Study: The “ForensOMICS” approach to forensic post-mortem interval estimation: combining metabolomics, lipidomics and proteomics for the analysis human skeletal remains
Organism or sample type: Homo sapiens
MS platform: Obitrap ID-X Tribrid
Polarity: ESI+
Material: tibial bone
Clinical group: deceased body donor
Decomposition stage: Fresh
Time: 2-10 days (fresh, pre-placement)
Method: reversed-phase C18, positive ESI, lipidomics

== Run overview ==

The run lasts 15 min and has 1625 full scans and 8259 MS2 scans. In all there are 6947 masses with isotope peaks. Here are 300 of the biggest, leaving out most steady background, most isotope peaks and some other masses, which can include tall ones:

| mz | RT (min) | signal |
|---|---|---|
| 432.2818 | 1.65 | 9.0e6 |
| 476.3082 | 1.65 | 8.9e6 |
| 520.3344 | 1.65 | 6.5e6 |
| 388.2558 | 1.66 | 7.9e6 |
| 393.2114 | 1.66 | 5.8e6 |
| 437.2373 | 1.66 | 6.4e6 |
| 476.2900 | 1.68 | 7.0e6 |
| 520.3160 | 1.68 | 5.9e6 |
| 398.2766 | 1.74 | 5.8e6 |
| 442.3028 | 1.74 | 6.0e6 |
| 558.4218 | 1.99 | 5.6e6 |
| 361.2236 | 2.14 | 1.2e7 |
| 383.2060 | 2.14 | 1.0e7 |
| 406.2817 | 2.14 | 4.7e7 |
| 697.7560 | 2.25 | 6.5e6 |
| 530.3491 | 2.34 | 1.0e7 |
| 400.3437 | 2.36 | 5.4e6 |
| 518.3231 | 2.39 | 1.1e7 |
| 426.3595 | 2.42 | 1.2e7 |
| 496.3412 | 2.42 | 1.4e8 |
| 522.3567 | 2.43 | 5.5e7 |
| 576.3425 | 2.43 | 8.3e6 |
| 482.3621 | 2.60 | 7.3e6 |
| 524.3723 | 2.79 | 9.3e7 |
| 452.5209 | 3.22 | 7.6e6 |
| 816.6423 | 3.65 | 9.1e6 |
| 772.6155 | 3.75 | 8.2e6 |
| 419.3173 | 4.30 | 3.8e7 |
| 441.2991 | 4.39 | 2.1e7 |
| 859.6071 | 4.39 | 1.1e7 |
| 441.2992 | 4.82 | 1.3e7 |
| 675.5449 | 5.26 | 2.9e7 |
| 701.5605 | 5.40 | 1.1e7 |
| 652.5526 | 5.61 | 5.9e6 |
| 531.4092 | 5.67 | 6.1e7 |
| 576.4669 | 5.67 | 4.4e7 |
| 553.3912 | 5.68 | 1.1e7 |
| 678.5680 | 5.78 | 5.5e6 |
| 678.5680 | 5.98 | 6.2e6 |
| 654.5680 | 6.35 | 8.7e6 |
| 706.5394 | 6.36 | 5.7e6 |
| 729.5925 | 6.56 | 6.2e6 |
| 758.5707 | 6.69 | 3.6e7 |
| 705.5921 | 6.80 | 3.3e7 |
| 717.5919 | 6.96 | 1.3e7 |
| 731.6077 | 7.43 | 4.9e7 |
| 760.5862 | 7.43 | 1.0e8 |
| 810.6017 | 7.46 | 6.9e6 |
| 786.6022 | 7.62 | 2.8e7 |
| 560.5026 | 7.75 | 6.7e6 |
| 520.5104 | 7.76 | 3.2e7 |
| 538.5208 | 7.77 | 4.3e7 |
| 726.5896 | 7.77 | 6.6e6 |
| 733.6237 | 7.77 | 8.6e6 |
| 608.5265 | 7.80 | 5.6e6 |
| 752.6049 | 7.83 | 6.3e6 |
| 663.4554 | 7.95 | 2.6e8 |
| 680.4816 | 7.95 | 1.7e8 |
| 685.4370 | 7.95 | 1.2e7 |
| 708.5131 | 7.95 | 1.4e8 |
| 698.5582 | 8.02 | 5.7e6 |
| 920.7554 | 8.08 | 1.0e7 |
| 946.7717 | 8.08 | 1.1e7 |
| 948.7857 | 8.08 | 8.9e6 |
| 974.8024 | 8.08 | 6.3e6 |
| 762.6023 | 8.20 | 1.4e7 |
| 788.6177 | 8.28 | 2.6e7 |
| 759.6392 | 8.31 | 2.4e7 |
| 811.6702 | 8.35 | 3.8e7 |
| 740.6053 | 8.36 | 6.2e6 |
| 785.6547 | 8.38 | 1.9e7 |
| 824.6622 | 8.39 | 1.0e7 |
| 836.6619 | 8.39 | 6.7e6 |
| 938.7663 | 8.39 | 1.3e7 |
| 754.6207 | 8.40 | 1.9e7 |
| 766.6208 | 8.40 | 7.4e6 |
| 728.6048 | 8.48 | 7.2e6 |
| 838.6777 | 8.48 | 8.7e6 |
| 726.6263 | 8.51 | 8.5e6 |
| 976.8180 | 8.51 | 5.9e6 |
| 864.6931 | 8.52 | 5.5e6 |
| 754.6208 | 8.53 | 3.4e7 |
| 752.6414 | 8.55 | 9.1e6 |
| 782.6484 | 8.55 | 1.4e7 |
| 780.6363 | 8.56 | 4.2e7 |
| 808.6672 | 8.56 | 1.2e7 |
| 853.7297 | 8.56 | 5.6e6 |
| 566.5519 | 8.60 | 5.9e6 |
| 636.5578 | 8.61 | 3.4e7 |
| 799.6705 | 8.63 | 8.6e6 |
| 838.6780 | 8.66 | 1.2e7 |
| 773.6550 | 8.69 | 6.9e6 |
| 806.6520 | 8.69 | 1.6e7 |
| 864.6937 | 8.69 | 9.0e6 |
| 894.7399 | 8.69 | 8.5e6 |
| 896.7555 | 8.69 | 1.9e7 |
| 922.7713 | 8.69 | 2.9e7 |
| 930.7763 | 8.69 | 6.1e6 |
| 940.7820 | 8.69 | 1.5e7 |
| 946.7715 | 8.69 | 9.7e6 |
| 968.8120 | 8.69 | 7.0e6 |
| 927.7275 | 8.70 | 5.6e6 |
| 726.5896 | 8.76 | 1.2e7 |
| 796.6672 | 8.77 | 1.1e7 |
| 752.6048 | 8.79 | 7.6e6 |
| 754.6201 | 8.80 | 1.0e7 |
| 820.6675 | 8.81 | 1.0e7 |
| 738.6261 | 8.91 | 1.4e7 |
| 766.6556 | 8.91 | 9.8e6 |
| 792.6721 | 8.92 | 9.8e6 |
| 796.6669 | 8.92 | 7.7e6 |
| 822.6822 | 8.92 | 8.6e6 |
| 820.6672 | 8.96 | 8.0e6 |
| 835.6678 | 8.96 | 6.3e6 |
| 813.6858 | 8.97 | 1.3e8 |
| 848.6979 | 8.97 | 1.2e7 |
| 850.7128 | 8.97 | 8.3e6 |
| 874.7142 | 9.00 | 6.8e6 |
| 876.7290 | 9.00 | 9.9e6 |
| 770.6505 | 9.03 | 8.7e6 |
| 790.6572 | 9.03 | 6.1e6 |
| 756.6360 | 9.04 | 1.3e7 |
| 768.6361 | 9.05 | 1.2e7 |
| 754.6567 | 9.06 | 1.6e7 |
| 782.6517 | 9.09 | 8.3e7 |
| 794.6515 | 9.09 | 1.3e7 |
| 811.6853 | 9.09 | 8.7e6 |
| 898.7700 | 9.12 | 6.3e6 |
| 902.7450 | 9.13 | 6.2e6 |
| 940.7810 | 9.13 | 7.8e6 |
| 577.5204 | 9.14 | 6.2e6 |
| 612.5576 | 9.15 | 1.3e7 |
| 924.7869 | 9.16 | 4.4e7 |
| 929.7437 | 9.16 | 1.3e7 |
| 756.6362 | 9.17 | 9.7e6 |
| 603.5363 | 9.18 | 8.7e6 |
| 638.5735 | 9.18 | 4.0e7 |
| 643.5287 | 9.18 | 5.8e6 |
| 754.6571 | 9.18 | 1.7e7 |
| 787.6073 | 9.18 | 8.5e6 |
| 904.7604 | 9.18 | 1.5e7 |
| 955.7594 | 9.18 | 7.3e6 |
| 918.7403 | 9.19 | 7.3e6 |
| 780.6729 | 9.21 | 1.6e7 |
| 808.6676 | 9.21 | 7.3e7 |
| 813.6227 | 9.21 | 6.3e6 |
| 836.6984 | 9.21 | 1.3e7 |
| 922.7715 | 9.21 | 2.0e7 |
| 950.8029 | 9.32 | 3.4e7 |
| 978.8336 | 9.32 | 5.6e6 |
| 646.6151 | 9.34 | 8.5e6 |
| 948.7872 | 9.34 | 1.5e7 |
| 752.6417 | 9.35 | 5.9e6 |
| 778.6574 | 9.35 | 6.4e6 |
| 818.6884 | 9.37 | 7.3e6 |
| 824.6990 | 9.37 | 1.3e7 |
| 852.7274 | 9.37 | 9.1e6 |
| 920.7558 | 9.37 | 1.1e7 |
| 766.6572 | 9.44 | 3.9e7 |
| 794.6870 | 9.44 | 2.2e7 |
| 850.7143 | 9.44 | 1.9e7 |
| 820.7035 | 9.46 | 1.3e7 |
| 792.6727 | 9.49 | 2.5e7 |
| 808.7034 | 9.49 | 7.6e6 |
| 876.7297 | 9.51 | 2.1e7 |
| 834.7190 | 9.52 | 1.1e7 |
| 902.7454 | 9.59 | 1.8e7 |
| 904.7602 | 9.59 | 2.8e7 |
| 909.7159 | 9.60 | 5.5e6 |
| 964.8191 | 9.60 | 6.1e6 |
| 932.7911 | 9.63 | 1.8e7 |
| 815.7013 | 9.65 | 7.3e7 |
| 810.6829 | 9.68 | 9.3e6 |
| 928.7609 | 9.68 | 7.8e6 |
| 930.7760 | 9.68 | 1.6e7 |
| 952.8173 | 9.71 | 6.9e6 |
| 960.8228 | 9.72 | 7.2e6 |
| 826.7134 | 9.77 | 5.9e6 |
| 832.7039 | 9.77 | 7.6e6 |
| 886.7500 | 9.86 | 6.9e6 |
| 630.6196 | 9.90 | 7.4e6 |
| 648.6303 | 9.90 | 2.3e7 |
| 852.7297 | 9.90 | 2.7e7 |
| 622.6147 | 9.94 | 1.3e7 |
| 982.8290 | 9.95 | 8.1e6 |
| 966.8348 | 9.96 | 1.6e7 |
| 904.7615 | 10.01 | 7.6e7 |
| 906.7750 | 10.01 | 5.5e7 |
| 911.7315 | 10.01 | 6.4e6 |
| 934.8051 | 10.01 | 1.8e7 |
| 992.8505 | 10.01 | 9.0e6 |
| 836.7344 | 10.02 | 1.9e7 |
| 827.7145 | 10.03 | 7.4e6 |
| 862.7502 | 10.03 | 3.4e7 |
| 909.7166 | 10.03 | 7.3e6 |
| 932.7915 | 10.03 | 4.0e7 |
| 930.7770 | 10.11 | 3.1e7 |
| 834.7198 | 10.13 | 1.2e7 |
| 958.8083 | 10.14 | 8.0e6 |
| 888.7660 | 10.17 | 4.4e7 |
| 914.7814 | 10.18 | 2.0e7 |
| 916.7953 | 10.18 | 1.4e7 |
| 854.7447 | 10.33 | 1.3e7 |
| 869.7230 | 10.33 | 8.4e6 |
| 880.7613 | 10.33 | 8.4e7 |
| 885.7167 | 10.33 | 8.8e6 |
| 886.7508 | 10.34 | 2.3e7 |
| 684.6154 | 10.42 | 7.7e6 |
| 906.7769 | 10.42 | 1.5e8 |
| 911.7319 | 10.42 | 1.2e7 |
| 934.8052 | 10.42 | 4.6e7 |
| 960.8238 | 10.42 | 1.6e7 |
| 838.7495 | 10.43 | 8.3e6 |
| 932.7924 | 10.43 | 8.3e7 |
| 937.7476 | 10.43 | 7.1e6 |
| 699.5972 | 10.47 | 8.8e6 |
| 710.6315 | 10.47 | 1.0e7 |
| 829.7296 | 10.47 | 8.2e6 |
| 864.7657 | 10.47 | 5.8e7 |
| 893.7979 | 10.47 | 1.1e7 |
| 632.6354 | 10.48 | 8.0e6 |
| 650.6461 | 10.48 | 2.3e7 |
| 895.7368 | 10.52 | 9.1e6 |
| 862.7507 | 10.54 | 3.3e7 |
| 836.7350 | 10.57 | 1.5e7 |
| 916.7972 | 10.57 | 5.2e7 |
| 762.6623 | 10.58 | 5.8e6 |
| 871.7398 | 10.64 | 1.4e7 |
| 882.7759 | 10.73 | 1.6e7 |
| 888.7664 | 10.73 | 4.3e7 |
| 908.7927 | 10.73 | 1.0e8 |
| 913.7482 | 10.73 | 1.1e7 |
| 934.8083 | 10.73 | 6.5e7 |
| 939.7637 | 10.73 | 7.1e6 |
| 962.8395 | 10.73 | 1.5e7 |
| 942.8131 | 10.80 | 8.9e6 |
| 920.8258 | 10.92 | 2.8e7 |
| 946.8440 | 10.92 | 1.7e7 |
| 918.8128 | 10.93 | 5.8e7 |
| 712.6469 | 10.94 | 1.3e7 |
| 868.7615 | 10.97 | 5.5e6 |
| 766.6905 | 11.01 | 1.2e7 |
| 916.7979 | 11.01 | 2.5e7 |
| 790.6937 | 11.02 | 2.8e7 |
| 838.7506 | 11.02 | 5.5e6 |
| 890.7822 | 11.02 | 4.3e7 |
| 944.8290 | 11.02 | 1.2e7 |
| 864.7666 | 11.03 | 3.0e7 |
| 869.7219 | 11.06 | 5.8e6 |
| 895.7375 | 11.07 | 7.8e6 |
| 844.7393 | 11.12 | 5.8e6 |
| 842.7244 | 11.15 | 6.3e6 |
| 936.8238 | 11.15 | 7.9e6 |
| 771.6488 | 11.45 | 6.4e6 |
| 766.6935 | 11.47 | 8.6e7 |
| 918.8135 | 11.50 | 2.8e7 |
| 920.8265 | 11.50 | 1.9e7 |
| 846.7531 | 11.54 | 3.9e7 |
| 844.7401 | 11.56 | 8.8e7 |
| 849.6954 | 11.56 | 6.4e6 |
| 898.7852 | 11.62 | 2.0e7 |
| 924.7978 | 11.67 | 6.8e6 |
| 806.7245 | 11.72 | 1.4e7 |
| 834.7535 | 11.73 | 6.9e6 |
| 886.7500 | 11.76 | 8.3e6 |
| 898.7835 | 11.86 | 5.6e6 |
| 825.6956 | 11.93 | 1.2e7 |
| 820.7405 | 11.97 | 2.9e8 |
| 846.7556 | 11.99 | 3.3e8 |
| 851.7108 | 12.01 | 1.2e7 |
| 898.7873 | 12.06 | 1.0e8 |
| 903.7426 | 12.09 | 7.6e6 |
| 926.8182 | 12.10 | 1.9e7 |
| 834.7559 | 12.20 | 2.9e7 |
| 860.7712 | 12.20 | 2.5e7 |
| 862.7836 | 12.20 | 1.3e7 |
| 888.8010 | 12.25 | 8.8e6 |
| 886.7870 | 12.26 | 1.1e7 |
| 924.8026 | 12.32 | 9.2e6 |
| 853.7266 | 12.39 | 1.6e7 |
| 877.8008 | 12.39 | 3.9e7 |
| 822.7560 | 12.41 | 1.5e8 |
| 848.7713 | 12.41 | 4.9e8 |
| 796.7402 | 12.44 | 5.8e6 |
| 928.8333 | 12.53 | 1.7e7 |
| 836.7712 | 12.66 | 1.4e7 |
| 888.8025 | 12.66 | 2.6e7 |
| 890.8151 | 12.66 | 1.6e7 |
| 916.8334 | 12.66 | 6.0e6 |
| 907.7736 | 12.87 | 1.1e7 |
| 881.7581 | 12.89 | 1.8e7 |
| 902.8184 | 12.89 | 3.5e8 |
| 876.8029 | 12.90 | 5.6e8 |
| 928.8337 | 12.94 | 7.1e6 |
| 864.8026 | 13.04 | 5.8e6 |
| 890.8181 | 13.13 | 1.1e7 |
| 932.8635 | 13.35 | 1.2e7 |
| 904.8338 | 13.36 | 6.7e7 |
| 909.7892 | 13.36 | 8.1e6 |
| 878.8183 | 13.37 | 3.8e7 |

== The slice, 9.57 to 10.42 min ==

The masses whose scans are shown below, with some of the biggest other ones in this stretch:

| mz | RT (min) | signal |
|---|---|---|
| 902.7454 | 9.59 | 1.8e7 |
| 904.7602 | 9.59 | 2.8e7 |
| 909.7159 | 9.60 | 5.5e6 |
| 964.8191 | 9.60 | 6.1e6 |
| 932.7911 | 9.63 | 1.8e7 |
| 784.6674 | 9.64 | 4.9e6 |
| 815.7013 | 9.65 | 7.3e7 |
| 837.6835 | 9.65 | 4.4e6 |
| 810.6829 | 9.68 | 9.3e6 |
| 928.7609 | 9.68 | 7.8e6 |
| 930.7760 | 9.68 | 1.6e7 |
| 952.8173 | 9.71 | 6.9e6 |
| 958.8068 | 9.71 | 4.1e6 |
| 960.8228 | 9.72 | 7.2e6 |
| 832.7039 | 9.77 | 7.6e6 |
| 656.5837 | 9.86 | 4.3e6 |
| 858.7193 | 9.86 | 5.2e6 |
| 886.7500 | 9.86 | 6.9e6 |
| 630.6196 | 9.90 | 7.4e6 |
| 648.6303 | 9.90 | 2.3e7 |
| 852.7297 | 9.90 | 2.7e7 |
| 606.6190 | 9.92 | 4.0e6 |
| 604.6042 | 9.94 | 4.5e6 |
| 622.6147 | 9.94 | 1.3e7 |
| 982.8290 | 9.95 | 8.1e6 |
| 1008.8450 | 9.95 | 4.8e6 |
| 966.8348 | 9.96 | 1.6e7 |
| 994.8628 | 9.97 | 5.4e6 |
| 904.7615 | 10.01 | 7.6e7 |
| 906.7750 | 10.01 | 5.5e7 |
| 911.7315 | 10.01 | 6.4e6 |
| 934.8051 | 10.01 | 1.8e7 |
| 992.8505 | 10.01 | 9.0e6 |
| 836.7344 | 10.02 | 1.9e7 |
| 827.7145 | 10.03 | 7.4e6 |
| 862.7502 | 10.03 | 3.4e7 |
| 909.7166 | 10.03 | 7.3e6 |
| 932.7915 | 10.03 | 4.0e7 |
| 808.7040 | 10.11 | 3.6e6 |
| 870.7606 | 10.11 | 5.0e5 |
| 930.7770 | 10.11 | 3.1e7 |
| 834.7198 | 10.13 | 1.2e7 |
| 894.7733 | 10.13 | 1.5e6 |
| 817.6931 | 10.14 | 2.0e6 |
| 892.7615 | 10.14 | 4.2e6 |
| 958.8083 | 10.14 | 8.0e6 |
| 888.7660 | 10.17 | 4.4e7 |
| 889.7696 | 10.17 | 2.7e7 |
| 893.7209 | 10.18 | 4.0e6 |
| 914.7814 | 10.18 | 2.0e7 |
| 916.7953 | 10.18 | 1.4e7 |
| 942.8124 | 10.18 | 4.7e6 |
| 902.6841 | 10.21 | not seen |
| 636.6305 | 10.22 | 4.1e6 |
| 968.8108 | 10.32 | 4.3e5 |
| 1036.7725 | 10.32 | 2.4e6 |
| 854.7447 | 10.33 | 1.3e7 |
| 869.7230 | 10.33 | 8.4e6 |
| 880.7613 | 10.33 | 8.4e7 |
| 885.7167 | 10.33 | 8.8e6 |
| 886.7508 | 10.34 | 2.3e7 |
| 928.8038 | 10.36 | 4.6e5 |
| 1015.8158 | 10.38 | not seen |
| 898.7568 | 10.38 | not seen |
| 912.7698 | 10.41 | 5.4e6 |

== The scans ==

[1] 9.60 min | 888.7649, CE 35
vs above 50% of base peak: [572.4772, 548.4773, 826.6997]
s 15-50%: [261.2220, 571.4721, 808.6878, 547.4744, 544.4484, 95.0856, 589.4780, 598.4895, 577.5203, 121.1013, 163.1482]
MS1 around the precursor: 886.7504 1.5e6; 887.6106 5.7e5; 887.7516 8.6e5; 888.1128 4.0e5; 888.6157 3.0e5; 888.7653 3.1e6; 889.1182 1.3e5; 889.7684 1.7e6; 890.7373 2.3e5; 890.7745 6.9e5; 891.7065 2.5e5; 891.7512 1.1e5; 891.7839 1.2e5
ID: Tentative composition C55H102NO7+. This scan alone may not settle the call.

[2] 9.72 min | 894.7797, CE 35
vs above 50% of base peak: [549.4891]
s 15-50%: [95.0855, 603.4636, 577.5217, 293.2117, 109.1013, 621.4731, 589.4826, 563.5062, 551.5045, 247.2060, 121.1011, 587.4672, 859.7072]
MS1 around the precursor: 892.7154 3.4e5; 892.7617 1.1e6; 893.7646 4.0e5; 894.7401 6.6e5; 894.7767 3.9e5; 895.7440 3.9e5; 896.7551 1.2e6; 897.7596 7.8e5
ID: Likely formula C54H100O8 ([M+NH4]+, ion C54H104NO8+). The spectrum may be mixed.
Peak assignments:
m/z 95.0855 C7H11+
m/z 109.1013 C8H13+
m/z 121.1011 C9H13+
m/z 247.2060 C17H27O+
m/z 293.2117 C18H29O3+
m/z 549.4891 C35H65O4+
m/z 551.5045 C35H67O4+
m/z 563.5062 C36H67O4+
m/z 577.5217 C37H69O4+
Possible structures for C54H100O8 [M+NH4]+ (probability):
CCCCCCCCC=CCCCCCCCC(=O)OCC(COC(=O)CCCCCCCCCCC)OCC(CO)OC(=O)CCCCCCCC=CCCCCCCCC 11%
other 89%

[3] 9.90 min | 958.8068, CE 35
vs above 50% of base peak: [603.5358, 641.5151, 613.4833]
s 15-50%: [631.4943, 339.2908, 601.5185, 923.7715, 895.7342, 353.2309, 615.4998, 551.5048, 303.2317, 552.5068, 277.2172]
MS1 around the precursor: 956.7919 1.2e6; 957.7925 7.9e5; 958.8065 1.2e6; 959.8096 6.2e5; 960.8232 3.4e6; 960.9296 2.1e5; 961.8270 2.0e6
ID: Tentative composition C59H108NO8+.
Peak assignments:
m/z 277.2172 C18H29O2+
m/z 303.2317 C20H31O2+
m/z 339.2908 C21H39O3+
m/z 353.2309 C20H33O5+
m/z 551.5048 C35H67O4+
m/z 601.5185 C39H69O4+
m/z 603.5358 C39H71O4+
m/z 613.4833 C39H65O5+
m/z 615.4998 C39H67O5+
m/z 631.4943 C39H67O6+
m/z 641.5151 C41H69O5+
m/z 923.7715 C59H103O7+

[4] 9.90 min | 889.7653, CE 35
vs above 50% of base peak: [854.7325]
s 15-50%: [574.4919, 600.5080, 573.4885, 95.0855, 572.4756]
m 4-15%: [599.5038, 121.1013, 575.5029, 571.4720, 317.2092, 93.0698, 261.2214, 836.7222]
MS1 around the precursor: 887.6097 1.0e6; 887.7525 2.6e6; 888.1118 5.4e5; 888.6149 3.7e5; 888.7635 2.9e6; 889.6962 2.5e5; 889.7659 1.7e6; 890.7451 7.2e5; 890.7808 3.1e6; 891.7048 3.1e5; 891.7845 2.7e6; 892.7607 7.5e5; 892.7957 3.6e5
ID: Tentative composition C55H102NO7+.

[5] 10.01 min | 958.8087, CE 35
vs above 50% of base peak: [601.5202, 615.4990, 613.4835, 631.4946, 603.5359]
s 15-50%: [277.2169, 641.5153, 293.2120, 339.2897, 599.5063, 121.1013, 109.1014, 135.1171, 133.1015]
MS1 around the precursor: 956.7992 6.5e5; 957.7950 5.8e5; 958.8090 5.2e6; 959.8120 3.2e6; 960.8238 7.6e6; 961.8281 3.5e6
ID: Likely formula C59H104O8 ([M+NH4]+, ion C59H108NO8+). Likely class: Glycerolipids.
Peak assignments:
m/z 109.1014 C8H13+
m/z 121.1013 C9H13+
m/z 135.1171 C10H15+
m/z 277.2169 C18H29O2+
m/z 293.2120 C18H29O3+
m/z 339.2897 C21H39O3+
m/z 599.5063 C39H67O4+
m/z 601.5202 C39H69O4+
m/z 603.5359 C39H71O4+
m/z 613.4835 C39H65O5+
m/z 615.4990 C39H67O5+
m/z 631.4946 C39H67O6+
m/z 641.5153 C41H69O5+

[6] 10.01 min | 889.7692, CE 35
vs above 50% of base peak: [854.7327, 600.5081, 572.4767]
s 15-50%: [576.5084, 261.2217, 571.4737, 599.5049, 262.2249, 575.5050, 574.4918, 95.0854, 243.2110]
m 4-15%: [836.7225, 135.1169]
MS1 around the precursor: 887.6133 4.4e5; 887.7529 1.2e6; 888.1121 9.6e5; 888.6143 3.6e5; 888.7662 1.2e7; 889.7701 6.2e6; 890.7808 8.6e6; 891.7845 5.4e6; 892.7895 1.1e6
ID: Tentative composition C55H102NO7+.

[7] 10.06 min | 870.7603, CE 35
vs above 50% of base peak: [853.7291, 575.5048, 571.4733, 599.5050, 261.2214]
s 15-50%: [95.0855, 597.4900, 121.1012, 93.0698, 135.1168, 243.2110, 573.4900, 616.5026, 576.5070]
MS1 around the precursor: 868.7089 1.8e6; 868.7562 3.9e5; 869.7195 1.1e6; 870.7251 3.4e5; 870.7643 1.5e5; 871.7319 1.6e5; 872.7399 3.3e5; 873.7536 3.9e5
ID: Likely formula C55H96O6 ([M+NH4]+, ion C55H100NO6+). Likely class: Glycerolipids. This scan alone may not settle the call. The spectrum may be mixed.
Peak assignments:
m/z 93.0698 C7H9+
m/z 95.0855 C7H11+
m/z 121.1012 C9H13+
m/z 135.1168 C10H15+
m/z 243.2110 C18H27+
m/z 261.2214 C18H29O+
m/z 571.4733 C37H63O4+
m/z 573.4900 C37H65O4+
m/z 575.5048 C37H67O4+
m/z 597.4900 C39H65O4+
m/z 599.5050 C39H67O4+
m/z 853.7291 C55H97O6+

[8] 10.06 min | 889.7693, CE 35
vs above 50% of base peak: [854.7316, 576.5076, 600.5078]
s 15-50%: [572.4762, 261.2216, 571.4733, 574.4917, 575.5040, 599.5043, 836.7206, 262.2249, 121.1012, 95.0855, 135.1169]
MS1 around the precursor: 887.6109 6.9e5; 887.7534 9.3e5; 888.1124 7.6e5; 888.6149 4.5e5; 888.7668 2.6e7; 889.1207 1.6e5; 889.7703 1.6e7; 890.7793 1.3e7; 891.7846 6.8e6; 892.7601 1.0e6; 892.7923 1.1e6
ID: Composition C55H102NO7+; not identified further. The selected precursor is its M+1 isotope peak.

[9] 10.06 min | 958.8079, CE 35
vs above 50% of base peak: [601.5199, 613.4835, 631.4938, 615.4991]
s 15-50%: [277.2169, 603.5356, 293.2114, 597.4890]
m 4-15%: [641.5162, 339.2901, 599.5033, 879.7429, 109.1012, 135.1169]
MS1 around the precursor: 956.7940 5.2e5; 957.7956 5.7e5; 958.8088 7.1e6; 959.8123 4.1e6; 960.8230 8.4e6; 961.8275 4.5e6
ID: Likely formula C59H104O8 ([M+NH4]+, ion C59H108NO8+).
Peak assignments:
m/z 109.1012 C8H13+
m/z 135.1169 C10H15+
m/z 277.2169 C18H29O2+
m/z 293.2114 C18H29O3+
m/z 339.2901 C21H39O3+
m/z 597.4890 C39H65O4+
m/z 599.5033 C39H67O4+
m/z 601.5199 C39H69O4+
m/z 603.5356 C39H71O4+
m/z 613.4835 C39H65O5+
m/z 615.4991 C39H67O5+
m/z 631.4938 C39H67O6+
m/z 641.5162 C41H69O5+
m/z 879.7429 C57H99O6+

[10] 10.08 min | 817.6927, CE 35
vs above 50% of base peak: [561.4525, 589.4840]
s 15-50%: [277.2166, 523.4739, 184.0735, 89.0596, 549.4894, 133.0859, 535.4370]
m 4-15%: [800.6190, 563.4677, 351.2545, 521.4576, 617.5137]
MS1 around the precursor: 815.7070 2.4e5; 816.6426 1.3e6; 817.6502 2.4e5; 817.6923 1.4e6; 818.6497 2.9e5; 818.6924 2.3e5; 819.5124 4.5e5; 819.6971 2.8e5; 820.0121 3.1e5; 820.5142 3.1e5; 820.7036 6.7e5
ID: Tentative composition C51H93O7+.
Peak assignments:
m/z 277.2166 C18H29O2+
m/z 351.2545 C21H35O4+
m/z 521.4576 C33H61O4+
m/z 523.4739 C33H63O4+
m/z 535.4370 C33H59O5+
m/z 549.4894 C35H65O4+
m/z 561.4525 C35H61O5+
m/z 563.4677 C35H63O5+
m/z 589.4840 C37H65O5+
m/z 617.5137 C39H69O5+

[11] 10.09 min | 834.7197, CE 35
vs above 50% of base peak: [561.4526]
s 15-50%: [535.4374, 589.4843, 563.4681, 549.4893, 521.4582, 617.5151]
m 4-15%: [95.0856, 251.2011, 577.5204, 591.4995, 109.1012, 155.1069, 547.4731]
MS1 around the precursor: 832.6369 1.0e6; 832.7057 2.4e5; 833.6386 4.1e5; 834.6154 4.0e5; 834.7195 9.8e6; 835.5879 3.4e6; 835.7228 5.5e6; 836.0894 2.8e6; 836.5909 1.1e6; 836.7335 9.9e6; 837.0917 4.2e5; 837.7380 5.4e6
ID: Tentative composition C51H96NO7+.
Peak assignments:
m/z 95.0856 C7H11+
m/z 109.1012 C8H13+
m/z 155.1069 C9H15O2+
m/z 251.2011 C16H27O2+
m/z 521.4582 C33H61O4+
m/z 535.4374 C33H59O5+
m/z 547.4731 C35H63O4+
m/z 549.4893 C35H65O4+
m/z 561.4526 C35H61O5+
m/z 563.4681 C35H63O5+
m/z 577.5204 C37H69O4+
m/z 589.4843 C37H65O5+
m/z 591.4995 C37H67O5+
m/z 617.5151 C39H69O5+

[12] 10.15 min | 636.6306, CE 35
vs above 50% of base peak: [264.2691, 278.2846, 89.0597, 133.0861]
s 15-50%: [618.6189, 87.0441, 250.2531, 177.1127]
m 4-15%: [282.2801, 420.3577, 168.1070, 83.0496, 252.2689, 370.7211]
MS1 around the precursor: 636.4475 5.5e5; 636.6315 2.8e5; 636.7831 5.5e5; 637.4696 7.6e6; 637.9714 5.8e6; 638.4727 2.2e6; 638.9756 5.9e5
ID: Likely formula C41H81NO3 ([M+H]+, ion C41H82NO3+). Likely class: Sphingolipids.
Peak assignments:
m/z 83.0496 C5H7O+
m/z 87.0441 C4H7O2+
m/z 250.2531 C17H32N+
m/z 252.2689 C17H34N+
m/z 264.2691 C18H34N+
m/z 278.2846 C19H36N+
m/z 282.2801 C18H36NO+
m/z 618.6189 C41H80NO2+

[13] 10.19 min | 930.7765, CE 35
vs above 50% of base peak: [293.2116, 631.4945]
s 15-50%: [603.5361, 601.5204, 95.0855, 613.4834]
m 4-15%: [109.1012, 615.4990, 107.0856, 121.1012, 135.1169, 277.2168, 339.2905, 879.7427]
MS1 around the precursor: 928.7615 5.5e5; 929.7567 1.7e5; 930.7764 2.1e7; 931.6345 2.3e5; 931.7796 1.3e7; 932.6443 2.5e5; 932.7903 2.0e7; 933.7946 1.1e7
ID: [M+NH4]+ of C57H100O8. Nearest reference: TG 54:5;O2; the fit is partial. Only the total of carbons and double bonds is known.
Peak assignments:
m/z 293.2116 C18H29O3+
m/z 339.2905 C21H39O3+
m/z 601.5204 C39H69O4+
m/z 603.5361 C39H71O4+
m/z 613.4834 C39H65O5+
m/z 631.4945 C39H67O6+

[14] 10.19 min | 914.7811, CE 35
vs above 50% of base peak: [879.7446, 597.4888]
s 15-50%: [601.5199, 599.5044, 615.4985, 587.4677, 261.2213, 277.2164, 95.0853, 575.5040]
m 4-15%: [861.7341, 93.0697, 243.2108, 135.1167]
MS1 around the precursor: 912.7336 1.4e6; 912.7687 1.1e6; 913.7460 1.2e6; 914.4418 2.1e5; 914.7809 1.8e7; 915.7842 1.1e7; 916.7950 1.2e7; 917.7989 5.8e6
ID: Likely formula C57H100O7 ([M+NH4]+, ion C57H104NO7+).
Peak assignments:
m/z 93.0697 C7H9+
m/z 95.0853 C7H11+
m/z 135.1167 C10H15+
m/z 243.2108 C18H27+
m/z 261.2213 C18H29O+
m/z 277.2164 C18H29O2+
m/z 575.5040 C37H67O4+
m/z 587.4677 C37H63O5+
m/z 597.4888 C39H65O4+
m/z 599.5044 C39H67O4+
m/z 601.5199 C39H69O4+
m/z 615.4985 C39H67O5+
m/z 861.7341 C57H97O5+
m/z 879.7446 C57H99O6+

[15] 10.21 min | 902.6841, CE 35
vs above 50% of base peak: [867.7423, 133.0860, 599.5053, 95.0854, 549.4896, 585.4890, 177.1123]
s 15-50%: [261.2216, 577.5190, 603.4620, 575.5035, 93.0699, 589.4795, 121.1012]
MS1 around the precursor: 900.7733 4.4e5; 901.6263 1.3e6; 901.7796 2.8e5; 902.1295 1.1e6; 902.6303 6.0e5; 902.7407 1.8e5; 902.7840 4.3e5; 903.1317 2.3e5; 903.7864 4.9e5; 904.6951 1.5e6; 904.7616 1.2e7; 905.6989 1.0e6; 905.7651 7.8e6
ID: By mass alone: 121.1012 C9H13+, 95.0854 C7H11+, 93.0699 C7H9+.

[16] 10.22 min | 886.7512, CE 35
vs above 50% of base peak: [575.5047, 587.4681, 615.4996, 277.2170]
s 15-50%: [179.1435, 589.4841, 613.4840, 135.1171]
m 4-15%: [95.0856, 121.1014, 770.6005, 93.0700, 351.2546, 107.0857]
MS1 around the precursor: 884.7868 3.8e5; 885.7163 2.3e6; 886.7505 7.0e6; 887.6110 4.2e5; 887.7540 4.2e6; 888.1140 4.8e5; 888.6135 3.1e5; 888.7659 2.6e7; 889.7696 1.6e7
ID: Tentative composition C55H100NO7+.
Peak assignments:
m/z 93.0700 C7H9+
m/z 95.0856 C7H11+
m/z 107.0857 C8H11+
m/z 121.1014 C9H13+
m/z 135.1171 C10H15+
m/z 179.1435 C12H19O+
m/z 277.2170 C18H29O2+
m/z 351.2546 C21H35O4+
m/z 575.5047 C37H67O4+
m/z 587.4681 C37H63O5+
m/z 589.4841 C37H65O5+
m/z 613.4840 C39H65O5+
m/z 615.4996 C39H67O5+

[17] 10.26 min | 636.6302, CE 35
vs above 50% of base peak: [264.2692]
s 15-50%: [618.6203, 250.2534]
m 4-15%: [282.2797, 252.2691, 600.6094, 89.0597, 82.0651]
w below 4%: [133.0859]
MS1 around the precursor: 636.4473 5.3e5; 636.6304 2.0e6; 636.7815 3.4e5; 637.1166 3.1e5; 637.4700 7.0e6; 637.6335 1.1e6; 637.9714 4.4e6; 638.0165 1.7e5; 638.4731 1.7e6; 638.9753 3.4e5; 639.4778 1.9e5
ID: The fragments point to ceramide: Cer 18:1;O2/23:0, C41H81NO3, [M+H]+.
Peak assignments:
m/z 82.0651 C5H8N+
m/z 250.2534 C17H32N+
m/z 252.2691 C17H34N+
m/z 264.2692 C18H34N+
m/z 282.2797 C18H36NO+
m/z 600.6094 C41H78NO+
m/z 618.6203 C41H80NO2+

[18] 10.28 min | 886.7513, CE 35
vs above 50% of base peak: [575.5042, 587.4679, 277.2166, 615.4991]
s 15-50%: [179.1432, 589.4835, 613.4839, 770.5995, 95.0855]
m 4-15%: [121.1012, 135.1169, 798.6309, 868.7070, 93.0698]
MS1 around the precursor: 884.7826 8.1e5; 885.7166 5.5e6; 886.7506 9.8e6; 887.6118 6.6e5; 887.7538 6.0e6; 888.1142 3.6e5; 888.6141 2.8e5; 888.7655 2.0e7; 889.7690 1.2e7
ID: Tentative composition C55H100NO7+.
Peak assignments:
m/z 93.0698 C7H9+
m/z 95.0855 C7H11+
m/z 121.1012 C9H13+
m/z 135.1169 C10H15+
m/z 179.1432 C12H19O+
m/z 277.2166 C18H29O2+
m/z 575.5042 C37H67O4+
m/z 587.4679 C37H63O5+
m/z 589.4835 C37H65O5+
m/z 613.4839 C39H65O5+
m/z 615.4991 C39H67O5+

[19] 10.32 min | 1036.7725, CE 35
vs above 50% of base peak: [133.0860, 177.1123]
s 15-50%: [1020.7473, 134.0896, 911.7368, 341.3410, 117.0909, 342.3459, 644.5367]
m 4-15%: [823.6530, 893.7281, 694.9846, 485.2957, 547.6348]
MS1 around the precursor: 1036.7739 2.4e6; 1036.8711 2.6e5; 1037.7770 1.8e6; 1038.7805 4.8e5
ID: [M+NH4]+ of C52H106O18; a weak lead is CCCCCCCCCCCCCCCCCCOCCOCCOCCOCCOCCOCCOCCOCCOCCOCCOCCOCCOCCOCCOCCOCCOCCO or something close to it. This scan alone may not settle the call.
Peak assignments:
m/z 117.0909 C6H13O2+
m/z 341.3410 C22H45O2+
m/z 485.2957 C22H45O11+
m/z 893.7281 C50H101O12+
m/z 911.7368 C50H103O13+
Possible structures for C52H106O18 [M+NH4]+ (probability):
CCCCCCCCCCCCCCCCCCOCCOCCOCCOCCOCCOCCOCCOCCOCCOCCOCCOCCOCCOCCOCCOCCOCCO 36%
other 64%

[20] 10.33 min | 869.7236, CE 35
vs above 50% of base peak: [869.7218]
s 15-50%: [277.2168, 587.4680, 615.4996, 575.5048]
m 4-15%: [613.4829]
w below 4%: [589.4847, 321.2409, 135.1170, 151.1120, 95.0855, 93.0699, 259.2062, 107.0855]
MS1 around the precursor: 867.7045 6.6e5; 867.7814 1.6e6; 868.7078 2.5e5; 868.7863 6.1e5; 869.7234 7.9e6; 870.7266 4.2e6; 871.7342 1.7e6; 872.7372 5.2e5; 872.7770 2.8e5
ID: Tentative composition C53H98NaO7+.
Peak assignments:
m/z 93.0699 C7H9+
m/z 95.0855 C7H11+
m/z 107.0855 C8H11+
m/z 135.1170 C10H15+
m/z 151.1120 C10H15O+
m/z 259.2062 C18H27O+
m/z 277.2168 C18H29O2+
m/z 321.2409 C18H34NaO3+
m/z 575.5048 C37H67O4+
m/z 587.4680 C37H63O5+
m/z 589.4847 C37H65O5+
m/z 613.4829 C37H66NaO5+
m/z 615.4996 C39H67O5+
m/z 869.7218 C53H98NaO7+ (precursor)

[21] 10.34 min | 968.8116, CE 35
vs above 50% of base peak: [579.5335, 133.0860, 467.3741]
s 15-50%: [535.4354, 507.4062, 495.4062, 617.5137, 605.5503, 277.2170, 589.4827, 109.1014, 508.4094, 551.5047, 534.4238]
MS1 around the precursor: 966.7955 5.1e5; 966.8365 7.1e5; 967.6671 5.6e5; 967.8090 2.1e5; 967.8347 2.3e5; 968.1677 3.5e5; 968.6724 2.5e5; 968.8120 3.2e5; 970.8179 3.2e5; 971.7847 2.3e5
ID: By mass alone: 109.1014 C8H13+. The spectrum may be mixed.

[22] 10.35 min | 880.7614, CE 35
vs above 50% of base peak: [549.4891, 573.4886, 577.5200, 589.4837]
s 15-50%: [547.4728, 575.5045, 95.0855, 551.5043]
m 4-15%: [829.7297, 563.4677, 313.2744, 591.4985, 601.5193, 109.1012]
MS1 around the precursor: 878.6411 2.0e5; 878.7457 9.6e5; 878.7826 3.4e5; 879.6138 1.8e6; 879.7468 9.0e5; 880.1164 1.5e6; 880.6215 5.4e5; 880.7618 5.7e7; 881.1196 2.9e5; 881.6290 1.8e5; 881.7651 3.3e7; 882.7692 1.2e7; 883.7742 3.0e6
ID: Likely formula C53H98O8 ([M+NH4]+, ion C53H102NO8+).
Peak assignments:
m/z 95.0855 C7H11+
m/z 109.1012 C8H13+
m/z 313.2744 C19H37O3+
m/z 547.4728 C35H63O4+
m/z 549.4891 C35H65O4+
m/z 551.5043 C35H67O4+
m/z 563.4677 C35H63O5+
m/z 575.5045 C37H67O4+
m/z 577.5200 C37H69O4+
m/z 591.4985 C37H67O5+

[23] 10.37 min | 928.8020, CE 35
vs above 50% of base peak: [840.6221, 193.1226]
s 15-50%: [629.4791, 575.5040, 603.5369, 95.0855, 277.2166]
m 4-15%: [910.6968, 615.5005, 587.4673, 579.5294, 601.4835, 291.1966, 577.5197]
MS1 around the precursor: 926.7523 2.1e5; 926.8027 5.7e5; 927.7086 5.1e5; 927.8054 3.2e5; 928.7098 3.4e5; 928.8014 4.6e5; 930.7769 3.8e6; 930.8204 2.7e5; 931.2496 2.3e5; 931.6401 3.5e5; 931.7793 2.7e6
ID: By mass alone: 95.0855 C7H11+.

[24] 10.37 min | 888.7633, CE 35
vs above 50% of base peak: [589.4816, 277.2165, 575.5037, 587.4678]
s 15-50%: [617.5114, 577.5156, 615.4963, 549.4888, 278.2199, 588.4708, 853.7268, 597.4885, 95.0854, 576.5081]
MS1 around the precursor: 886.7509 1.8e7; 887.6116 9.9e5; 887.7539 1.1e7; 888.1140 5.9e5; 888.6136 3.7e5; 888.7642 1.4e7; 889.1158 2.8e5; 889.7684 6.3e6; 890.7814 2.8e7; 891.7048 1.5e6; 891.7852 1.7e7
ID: Tentative composition C55H102NO7+. This ion alone may not settle the call.
Peak assignments:
m/z 95.0854 C7H11+
m/z 277.2165 C18H29O2+
m/z 549.4888 C35H65O4+
m/z 575.5037 C37H67O4+
m/z 587.4678 C37H63O5+
m/z 589.4816 C37H65O5+
m/z 615.4963 C39H67O5+
m/z 853.7268 C55H97O6+

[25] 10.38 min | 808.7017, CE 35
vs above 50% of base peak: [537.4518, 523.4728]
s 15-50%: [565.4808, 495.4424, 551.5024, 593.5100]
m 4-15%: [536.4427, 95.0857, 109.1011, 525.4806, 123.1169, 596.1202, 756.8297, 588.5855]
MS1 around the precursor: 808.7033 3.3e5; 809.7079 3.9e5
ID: By mass alone: 123.1169 C9H15+, 109.1011 C8H13+, 95.0857 C7H11+.

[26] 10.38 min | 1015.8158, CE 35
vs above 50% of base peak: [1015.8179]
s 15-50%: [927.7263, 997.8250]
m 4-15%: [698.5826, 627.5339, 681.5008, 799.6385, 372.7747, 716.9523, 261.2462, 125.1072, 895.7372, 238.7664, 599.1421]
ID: By mass alone: 125.1072 C7H13N2+.

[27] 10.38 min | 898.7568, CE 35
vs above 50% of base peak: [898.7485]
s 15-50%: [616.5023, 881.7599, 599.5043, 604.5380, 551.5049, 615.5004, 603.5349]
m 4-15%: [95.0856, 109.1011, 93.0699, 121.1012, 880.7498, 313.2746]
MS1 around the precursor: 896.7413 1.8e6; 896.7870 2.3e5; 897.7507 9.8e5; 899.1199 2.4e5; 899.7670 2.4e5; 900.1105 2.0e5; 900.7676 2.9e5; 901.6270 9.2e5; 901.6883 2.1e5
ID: By mass alone: 121.1012 C9H13+, 109.1011 C8H13+, 95.0856 C7H11+, 93.0699 C7H9+.

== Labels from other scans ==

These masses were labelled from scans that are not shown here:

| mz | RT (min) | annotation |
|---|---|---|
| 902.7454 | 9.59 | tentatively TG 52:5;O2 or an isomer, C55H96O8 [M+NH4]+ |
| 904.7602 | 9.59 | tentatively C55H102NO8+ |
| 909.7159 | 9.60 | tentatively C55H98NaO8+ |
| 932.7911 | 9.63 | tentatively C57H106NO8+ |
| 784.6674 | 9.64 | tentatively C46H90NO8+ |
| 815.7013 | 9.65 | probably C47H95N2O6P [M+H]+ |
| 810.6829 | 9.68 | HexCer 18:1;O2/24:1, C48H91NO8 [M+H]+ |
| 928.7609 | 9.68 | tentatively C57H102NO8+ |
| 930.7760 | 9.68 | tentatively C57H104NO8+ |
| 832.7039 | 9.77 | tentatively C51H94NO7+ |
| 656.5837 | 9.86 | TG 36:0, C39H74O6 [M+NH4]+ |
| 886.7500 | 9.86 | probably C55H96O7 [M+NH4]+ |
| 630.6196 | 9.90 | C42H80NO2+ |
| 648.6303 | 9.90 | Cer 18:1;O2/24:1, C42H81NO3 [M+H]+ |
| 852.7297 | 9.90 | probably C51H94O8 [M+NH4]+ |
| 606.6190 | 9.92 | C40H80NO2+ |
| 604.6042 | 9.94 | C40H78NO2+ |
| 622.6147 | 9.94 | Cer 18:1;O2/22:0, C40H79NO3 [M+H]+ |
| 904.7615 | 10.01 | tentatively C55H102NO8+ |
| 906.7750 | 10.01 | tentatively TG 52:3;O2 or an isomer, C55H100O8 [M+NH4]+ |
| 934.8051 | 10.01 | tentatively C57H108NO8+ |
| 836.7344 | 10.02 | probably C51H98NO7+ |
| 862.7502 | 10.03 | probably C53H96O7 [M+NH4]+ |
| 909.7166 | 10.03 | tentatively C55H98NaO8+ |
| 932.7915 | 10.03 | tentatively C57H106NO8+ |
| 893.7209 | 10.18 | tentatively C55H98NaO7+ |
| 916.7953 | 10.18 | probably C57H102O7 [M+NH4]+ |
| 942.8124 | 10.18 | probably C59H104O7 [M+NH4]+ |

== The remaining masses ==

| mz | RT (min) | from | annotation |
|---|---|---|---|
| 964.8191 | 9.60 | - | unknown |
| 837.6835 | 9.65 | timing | probably [M+Na]+ of the molecule that gives 815.7013 (C47H95N2O6P) |
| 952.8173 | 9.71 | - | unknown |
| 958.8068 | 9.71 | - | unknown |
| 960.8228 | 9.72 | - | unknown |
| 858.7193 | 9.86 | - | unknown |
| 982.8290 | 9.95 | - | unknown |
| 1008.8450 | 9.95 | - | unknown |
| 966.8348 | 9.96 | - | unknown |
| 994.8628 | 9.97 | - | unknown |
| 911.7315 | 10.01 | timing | probably [M+Na]+ of the molecule that gives 906.7750 (tentatively TG 52:3;O2 or an isomer) |
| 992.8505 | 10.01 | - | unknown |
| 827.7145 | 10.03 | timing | probably [M+H-H2O]+ of the molecule that gives 862.7502 (C53H96O7) |
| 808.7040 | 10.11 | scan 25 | unknown |
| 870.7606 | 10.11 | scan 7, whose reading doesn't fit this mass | unknown |
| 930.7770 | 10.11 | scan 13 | tentatively TG 54:5;O2 or an isomer, C57H100O8 [M+NH4]+ |
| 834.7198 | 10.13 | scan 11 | tentatively C51H96NO7+ |
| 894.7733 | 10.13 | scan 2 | probably C54H100O8 [M+NH4]+ (the spectrum may be mixed) |
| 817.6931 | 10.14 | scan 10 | tentatively C51H93O7+ |
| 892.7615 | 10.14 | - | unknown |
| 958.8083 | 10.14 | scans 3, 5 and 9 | probably C59H104O8 [M+NH4]+ |
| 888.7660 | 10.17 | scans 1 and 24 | tentatively C55H102NO7+ |
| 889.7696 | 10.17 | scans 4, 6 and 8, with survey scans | probably an isotope peak of 888.7660 |
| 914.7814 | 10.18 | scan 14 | probably C57H100O7 [M+NH4]+ |
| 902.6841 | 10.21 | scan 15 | unknown |
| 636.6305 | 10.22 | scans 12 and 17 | Cer 18:1;O2/23:0, C41H81NO3 [M+H]+ |
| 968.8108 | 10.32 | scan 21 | unknown |
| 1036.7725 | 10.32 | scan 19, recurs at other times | tentatively CCCCCCCCCCCCCCCCCCOCCOCCOCCOCCOCCOCCOCCOCCOCCOCCOCCOCCOCCOCCOCCOCCOCCO or an isomer, C52H106O18 [M+NH4]+, usually a lab contaminant (perhaps background, or a peak's tail) |
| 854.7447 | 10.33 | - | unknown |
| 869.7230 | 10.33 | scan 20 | tentatively C53H98NaO7+ |
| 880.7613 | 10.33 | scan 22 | probably C53H98O8 [M+NH4]+ |
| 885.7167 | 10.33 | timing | probably [M+Na]+ of the molecule that gives 880.7613 (C53H98O8) |
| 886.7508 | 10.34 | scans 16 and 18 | tentatively C55H100NO7+ |
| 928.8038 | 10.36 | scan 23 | unknown |
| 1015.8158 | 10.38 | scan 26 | unknown |
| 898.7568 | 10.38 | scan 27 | unknown |
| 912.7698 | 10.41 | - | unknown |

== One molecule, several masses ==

- At 9.65 min, 2 masses probably come from one molecule, C47H95N2O6P: 815.7013 [M+H]+ and 837.6835 [M+Na]+.
- At 10.01 min, 2 masses probably come from one molecule, tentatively TG 52:3;O2 or an isomer (C55H100O8): 906.7750 [M+NH4]+ and 911.7315 [M+Na]+.
- At 10.03 min, 2 masses probably come from one molecule, C53H96O7: 862.7502 [M+NH4]+ and 827.7145 [M+H-H2O]+.
- At 10.33 min, 2 masses probably come from one molecule, C53H98O8: 880.7613 [M+NH4]+ and 885.7167 [M+Na]+.